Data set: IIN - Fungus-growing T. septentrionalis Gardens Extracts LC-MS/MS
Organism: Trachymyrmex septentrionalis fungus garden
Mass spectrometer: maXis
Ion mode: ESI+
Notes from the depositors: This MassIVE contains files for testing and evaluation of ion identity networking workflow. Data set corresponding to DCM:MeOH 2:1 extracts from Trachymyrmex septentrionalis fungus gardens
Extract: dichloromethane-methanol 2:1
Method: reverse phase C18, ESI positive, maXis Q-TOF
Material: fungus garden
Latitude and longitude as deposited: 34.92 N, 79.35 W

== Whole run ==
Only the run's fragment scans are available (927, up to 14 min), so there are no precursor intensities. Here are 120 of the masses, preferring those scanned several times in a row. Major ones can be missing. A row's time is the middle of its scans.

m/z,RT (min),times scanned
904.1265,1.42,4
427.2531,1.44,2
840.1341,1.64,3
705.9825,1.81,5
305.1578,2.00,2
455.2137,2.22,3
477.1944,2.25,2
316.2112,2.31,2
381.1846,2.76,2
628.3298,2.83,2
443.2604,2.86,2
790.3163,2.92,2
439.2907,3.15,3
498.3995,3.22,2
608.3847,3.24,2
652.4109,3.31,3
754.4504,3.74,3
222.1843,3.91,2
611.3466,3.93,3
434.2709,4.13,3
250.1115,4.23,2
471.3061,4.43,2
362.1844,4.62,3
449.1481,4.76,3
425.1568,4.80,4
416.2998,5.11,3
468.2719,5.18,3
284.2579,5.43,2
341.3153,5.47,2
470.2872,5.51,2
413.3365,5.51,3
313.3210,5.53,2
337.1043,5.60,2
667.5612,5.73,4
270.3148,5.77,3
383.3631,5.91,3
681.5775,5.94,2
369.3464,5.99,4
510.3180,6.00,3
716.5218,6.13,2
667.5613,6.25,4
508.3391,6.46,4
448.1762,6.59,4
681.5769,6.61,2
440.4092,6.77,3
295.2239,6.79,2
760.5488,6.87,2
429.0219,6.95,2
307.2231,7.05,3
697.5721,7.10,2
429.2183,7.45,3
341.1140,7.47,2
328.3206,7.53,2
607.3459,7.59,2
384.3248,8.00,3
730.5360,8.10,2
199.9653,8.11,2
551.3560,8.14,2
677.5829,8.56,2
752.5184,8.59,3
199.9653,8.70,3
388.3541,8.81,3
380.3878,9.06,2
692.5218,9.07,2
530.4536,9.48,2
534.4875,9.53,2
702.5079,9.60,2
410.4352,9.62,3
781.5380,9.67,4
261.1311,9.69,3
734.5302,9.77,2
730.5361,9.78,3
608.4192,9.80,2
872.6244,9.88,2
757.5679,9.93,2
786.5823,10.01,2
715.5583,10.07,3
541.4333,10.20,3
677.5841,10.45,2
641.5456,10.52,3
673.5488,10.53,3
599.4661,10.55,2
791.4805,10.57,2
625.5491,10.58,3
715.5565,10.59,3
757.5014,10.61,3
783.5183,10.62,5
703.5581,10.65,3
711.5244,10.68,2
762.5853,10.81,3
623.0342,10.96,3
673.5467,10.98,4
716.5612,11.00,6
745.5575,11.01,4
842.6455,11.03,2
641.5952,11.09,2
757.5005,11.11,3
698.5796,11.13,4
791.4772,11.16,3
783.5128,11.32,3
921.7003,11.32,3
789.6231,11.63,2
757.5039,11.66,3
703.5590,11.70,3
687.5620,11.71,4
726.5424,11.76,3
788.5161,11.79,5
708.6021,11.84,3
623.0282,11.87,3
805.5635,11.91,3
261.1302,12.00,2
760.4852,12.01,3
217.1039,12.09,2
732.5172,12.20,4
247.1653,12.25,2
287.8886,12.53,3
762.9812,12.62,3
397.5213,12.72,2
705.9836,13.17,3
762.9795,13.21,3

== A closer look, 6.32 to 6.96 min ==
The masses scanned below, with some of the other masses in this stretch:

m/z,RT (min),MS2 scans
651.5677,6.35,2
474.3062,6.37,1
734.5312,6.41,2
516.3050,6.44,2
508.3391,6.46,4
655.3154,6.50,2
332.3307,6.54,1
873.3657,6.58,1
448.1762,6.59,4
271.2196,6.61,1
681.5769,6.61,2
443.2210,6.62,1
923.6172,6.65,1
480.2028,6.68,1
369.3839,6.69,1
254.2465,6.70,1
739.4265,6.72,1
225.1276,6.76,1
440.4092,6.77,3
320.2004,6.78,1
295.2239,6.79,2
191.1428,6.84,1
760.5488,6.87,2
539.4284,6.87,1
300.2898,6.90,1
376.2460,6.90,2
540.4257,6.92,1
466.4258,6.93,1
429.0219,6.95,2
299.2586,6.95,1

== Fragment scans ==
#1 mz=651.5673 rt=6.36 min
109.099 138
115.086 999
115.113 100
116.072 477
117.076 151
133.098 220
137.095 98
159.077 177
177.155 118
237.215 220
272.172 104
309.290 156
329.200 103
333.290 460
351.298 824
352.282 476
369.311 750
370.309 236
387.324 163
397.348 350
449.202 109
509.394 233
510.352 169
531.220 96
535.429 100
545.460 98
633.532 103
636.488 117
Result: Tentative composition C39H75N2O5+. (p = 0.58).
Peak formulas, by exact mass: 115.086 C5H11N2O+; 133.098 C5H13N2O2+; 137.095 C9H13O+; 159.077 C6H11N2O3+; 309.290 C19H37N2O+; 333.290 C21H37N2O+; 351.298 C21H39N2O2+; 352.282 C21H38NO3+; 369.311 C21H41N2O3+; 387.324 C21H43N2O4+; 509.394 C29H53N2O5+ (C10H22 lost)
Structure candidates for C39H74N2O5 [M+H]+, most likely first: CCCCCCCCC=CCCCCCCCC(=O)OC(CCCCCCCC)CCCCCCC(=O)NC(CCCN)C(=O)O: 18%; CCCCCCC=CCCCCCCCC(=O)OC(CCCCCCCCC)CCCCCCCC(=O)NC(CCCN)C(=O)O: 5%; not listed: 77%

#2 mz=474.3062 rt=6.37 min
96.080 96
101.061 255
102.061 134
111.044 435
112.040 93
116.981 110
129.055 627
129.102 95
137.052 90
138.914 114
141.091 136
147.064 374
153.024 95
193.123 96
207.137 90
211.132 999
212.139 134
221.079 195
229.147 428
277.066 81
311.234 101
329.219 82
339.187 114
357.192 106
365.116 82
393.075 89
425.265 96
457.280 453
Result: Losses from the precursor: NH3 to 457.280. Formula candidates: C24H44NO8+, score 0.66. Assuming C24H44NO8+: assigned product ions: 457.280 C24H41O8+, 357.192 C18H29O7+, 221.079 C12H13O4+, 211.132 C12H19O3+, 207.137 C13H19O2+, 193.123 C12H17O2+, 147.064 C6H11O4+, 141.091 C8H13O2+, 129.055 C6H9O3+, 116.981 C3HO5+, 111.044 C6H7O2+, 101.061 C5H9O2+. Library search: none.

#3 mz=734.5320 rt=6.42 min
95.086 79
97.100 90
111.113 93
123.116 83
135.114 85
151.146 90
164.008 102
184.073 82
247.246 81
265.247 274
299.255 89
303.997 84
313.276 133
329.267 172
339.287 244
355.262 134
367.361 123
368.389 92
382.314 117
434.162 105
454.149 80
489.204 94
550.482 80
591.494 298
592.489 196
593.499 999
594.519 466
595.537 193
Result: Tentative composition C39H77NO9P+.

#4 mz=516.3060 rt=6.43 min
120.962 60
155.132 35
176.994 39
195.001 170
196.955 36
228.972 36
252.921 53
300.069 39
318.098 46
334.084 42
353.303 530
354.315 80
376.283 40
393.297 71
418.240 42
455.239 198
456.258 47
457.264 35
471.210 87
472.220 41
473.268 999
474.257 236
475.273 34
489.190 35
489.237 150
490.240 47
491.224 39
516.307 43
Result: Composition C24H48NNaO7P+; not identified further.

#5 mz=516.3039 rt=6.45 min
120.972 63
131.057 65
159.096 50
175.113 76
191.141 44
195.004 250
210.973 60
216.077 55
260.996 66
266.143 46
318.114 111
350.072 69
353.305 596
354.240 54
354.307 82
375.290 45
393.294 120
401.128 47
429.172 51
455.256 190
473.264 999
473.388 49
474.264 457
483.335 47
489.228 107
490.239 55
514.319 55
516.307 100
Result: Probably LPE 19:1, C24H48NO7P, as [M+Na]+. (p = 0.79).
Peak formulas, by exact mass: 191.141 C11H20NaO+; 455.256 C22H41NaO6P+ (C2H7NO lost); 473.264 C22H43NaO7P+ (C2H5N lost); 516.307 C24H48NNaO7P+ precursor

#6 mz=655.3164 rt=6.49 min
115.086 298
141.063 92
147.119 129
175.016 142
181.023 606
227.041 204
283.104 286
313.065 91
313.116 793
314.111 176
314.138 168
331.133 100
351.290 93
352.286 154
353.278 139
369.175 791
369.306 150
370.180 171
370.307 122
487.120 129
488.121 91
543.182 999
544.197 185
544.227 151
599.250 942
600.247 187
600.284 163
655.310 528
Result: Losses from the precursor: C4H8 to 599.250. By mass alone: 115.086 C5H11N2O+. No confident formula. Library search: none.

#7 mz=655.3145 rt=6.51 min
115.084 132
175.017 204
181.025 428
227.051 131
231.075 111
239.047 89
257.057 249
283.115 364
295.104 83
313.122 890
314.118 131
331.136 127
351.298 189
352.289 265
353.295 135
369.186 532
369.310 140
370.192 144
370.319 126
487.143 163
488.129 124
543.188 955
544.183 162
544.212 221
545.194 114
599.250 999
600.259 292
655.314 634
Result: Losses from the precursor: C4H8 to 599.250. Formula candidates: C40H44N2NaO5+, score 0.31. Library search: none.

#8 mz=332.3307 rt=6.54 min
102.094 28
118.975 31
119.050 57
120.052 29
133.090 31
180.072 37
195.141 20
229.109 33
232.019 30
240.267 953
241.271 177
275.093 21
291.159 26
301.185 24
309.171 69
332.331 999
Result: [M]+ of C23H42N: Benzyl-dimethyl-tetradecylammonium, CCCCCCCCCCCCCC[N+](C)(C)Cc1ccccc1, or an isomer much like it. (p = 0.90). Class: Benzene and substituted derivatives. This scan alone may not settle the call.
Peak formulas, by exact mass: 240.267 C16H34N+ (C7H8 lost); 332.331 C23H42N+ precursor

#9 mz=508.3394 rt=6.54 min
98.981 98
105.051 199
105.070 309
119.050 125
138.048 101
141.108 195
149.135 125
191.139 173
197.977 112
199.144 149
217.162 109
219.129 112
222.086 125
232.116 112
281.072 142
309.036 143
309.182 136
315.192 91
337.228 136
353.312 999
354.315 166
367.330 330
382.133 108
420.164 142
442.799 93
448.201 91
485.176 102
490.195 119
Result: By mass alone: 105.070 C8H9+. No confident formula. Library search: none.

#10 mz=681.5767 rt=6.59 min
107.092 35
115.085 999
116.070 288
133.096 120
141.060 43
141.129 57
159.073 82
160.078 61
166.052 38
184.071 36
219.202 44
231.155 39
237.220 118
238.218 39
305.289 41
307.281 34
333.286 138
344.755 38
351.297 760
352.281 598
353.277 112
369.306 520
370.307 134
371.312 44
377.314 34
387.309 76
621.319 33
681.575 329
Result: By mass alone: 133.096 C5H13N2O2+, 116.070 C5H10NO2+. No confident formula. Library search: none.

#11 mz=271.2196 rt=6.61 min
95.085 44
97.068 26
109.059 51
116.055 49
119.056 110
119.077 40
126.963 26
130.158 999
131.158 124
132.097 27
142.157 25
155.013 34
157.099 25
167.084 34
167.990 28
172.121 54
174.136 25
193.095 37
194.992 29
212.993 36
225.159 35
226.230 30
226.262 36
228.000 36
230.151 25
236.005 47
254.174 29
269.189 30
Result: Tentative composition C15H31N2S+. (p = 0.65).
Peak formulas, by exact mass: 95.085 C7H11+ (C8H20N2S lost); 130.158 C8H20N+ (C7H11NS lost)
Structure candidates for C15H30N2S [M+H]+, most likely first: 3-cyclohexyl-1,1-bis(2-methylpropyl)thiourea, CC(C)CN(CC(C)C)C(=S)NC1CCCCC1: 44%; 1,1-dibutyl-3-cyclohexylthiourea, CCCCN(CCCC)C(=S)NC1CCCCC1: 4%; not listed: 52%

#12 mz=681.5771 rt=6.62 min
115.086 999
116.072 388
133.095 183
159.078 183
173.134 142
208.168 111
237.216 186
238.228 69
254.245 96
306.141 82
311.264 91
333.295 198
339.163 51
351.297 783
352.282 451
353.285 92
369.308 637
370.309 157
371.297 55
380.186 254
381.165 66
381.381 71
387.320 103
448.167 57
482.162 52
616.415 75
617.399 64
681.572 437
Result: Tentatively CCCCCCCCCCCCCC(CC(=O)NC(CCCN)C(=O)O)OC(=O)CC(O)CCCCCCCC1CC1CCCCCC or a related isomer (C40H76N2O6, [M+H]+). (p = 0.52). Class: Carboxylic acids and derivatives.
Peak formulas, by exact mass: 115.086 C5H11N2O+; 116.072 C5H10NO2+; 208.168 C13H22NO+; 351.297 C21H39N2O2+; 352.282 C21H38NO3+; 369.308 C21H41N2O3+; 371.297 C25H39O2+; 381.381 C24H49N2O+; 387.320 C21H43N2O4+; 681.572 C40H77N2O6+ precursor
Structure candidates for C40H76N2O6 [M+H]+, most likely first: CCCCCCCCCCCCCC(CC(=O)NC(CCCN)C(=O)O)OC(=O)CC(O)CCCCCCCC1CC1CCCCCC: 34%; CCCCCCCCCCCCCC(CC(=O)NC(CCCN)C(=O)O)OC(=O)C(O)CCCCCCCCC1CC1CCCCCC: 23%; not listed: 43%

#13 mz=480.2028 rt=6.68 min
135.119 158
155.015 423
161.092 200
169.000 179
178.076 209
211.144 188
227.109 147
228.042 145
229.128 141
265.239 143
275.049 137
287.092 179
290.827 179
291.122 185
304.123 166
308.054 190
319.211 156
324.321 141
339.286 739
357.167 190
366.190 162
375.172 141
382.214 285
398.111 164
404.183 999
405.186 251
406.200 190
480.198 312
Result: Losses from the precursor: C2H2O3 to 406.200. No confident formula. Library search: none.

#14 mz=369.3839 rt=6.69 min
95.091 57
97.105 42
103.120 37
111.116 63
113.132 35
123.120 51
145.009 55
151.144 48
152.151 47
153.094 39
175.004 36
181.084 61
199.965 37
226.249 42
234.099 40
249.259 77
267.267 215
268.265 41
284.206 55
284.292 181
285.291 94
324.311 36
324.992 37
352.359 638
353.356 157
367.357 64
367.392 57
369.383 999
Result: Likely formula C23H48N2O ([M+H]+, ion C23H49N2O+). (p = 0.83).
Peak formulas, by exact mass: 111.116 C8H15+; 113.132 C8H17+; 267.267 C18H35O+ (C5H14N2 lost); 268.265 C17H34NO+ (C6H15N lost); 285.291 C17H37N2O+ (C6H12 lost); 352.359 C23H46NO+ (NH3 lost); 369.383 C23H49N2O+ precursor

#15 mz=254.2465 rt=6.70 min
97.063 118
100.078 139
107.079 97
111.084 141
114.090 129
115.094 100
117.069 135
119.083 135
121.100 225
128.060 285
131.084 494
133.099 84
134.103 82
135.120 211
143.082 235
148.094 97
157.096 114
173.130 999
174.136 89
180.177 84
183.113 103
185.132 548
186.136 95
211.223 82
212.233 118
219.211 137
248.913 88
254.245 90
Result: Tentative composition C16H32NO+. This scan alone may not settle the call. Some main peaks are unassigned, so the spectrum may be mixed.

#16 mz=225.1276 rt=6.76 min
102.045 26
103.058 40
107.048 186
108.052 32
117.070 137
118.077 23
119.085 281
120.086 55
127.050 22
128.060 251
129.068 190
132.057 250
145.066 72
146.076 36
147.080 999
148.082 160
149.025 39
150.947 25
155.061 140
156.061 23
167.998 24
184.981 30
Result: Losses from the precursor: C6H6 to 147.080. Formula candidates: C16H17O+, score 0.92. Assuming C16H17O+: assigned ions: 147.080 C10H11O+, 145.066 C10H9O+, 119.085 C9H11+, 117.070 C9H9+. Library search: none.

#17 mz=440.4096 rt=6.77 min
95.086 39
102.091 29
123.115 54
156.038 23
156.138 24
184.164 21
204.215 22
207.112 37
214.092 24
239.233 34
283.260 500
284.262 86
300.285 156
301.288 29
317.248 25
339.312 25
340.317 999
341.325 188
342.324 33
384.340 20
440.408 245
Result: Composition C27H54NO3+; not identified further. This scan alone may not settle the call. Some main peaks are unassigned, so the spectrum may be mixed.

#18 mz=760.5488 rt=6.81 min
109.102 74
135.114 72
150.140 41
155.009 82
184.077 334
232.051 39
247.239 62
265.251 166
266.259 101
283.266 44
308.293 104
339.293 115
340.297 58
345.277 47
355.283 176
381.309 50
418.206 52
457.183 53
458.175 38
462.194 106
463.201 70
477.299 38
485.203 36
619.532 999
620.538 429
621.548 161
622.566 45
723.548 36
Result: Composition C41H79NO9P+; not identified further. (p = 0.97). Class: Glycerophospholipids.
Peak formulas, by exact mass: 109.102 C8H13+; 184.077 C12H10NO+; 265.251 C18H33O+; 308.293 C20H38NO+; 345.277 C23H37O2+; 355.283 C21H39O4+; 619.532 C39H71O5+ (C2H8NO4P lost); 620.538 C35H75NO5P+ (C6H4O4 lost); 621.548 C39H73O5+ (C2H6NO4P lost)

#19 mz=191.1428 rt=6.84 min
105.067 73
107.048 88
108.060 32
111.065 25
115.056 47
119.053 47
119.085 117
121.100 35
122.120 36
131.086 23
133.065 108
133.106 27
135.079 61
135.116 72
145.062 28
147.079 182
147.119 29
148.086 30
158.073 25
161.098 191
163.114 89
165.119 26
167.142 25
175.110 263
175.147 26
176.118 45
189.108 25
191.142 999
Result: Tentative composition C13H19O+. This spectrum alone may not be enough to confirm it. (p = 0.66).
Peak formulas, by exact mass: 107.048 C7H7O+ (C6H12 lost); 119.085 C9H11+ (C4H8O lost); 131.086 C10H11+ (C3H8O lost); 133.065 C9H9O+ (C4H10 lost); 135.116 C10H15+ (C3H4O lost); 147.079 C10H11O+ (C3H8 lost); 175.110 C12H15O+ (CH4 lost); 191.142 C13H19O+ precursor

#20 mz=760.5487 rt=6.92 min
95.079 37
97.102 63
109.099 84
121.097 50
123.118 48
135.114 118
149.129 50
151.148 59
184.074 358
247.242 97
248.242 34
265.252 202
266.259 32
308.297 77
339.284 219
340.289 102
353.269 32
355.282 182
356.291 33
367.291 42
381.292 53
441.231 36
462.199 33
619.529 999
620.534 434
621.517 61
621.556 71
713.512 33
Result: Composition C41H79NO9P+; not identified further. (p = 0.98). Class: Glycerophospholipids.
Peak formulas, by exact mass: 97.102 C7H13+; 151.148 C11H19+; 184.074 C5H15NO4P+; 247.242 C18H31+; 265.252 C18H33O+; 355.282 C21H39O4+; 619.529 C39H71O5+ (C2H8NO4P lost)

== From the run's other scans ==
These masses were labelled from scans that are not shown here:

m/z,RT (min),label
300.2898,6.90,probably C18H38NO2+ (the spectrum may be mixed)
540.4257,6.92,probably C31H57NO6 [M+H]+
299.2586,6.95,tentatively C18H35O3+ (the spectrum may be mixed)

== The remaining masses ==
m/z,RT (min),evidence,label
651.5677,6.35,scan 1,tentatively C39H75N2O5+
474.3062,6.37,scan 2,not assigned
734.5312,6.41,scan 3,tentatively C39H77NO9P+
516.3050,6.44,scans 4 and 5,"likely LPE 19:1, C24H48NO7P [M+Na]+"
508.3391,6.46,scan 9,not assigned
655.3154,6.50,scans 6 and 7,not assigned
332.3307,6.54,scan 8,"likely Benzyl-dimethyl-tetradecylammonium or an isomer, C23H42N [M]+, usually a lab contaminant"
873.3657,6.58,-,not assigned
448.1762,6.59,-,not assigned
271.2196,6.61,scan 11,tentatively C15H31N2S+
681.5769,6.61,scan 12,"tentatively CCCCCCCCCCCCCC(CC(=O)NC(CCCN)C(=O)O)OC(=O)CC(O)CCCCCCCC1CC1CCCCCC or an isomer, C40H76N2O6 [M+H]+"
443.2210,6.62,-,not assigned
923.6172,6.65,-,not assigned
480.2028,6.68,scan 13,not assigned
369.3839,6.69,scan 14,probably C23H48N2O [M+H]+
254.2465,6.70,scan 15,tentatively C16H32NO+ (the spectrum may be mixed)
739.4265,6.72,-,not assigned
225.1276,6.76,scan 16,not assigned
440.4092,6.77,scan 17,probably C27H54NO3+ (the spectrum may be mixed)
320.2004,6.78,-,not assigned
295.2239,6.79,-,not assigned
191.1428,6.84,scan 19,tentatively C13H19O+
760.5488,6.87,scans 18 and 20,C41H79NO9P+
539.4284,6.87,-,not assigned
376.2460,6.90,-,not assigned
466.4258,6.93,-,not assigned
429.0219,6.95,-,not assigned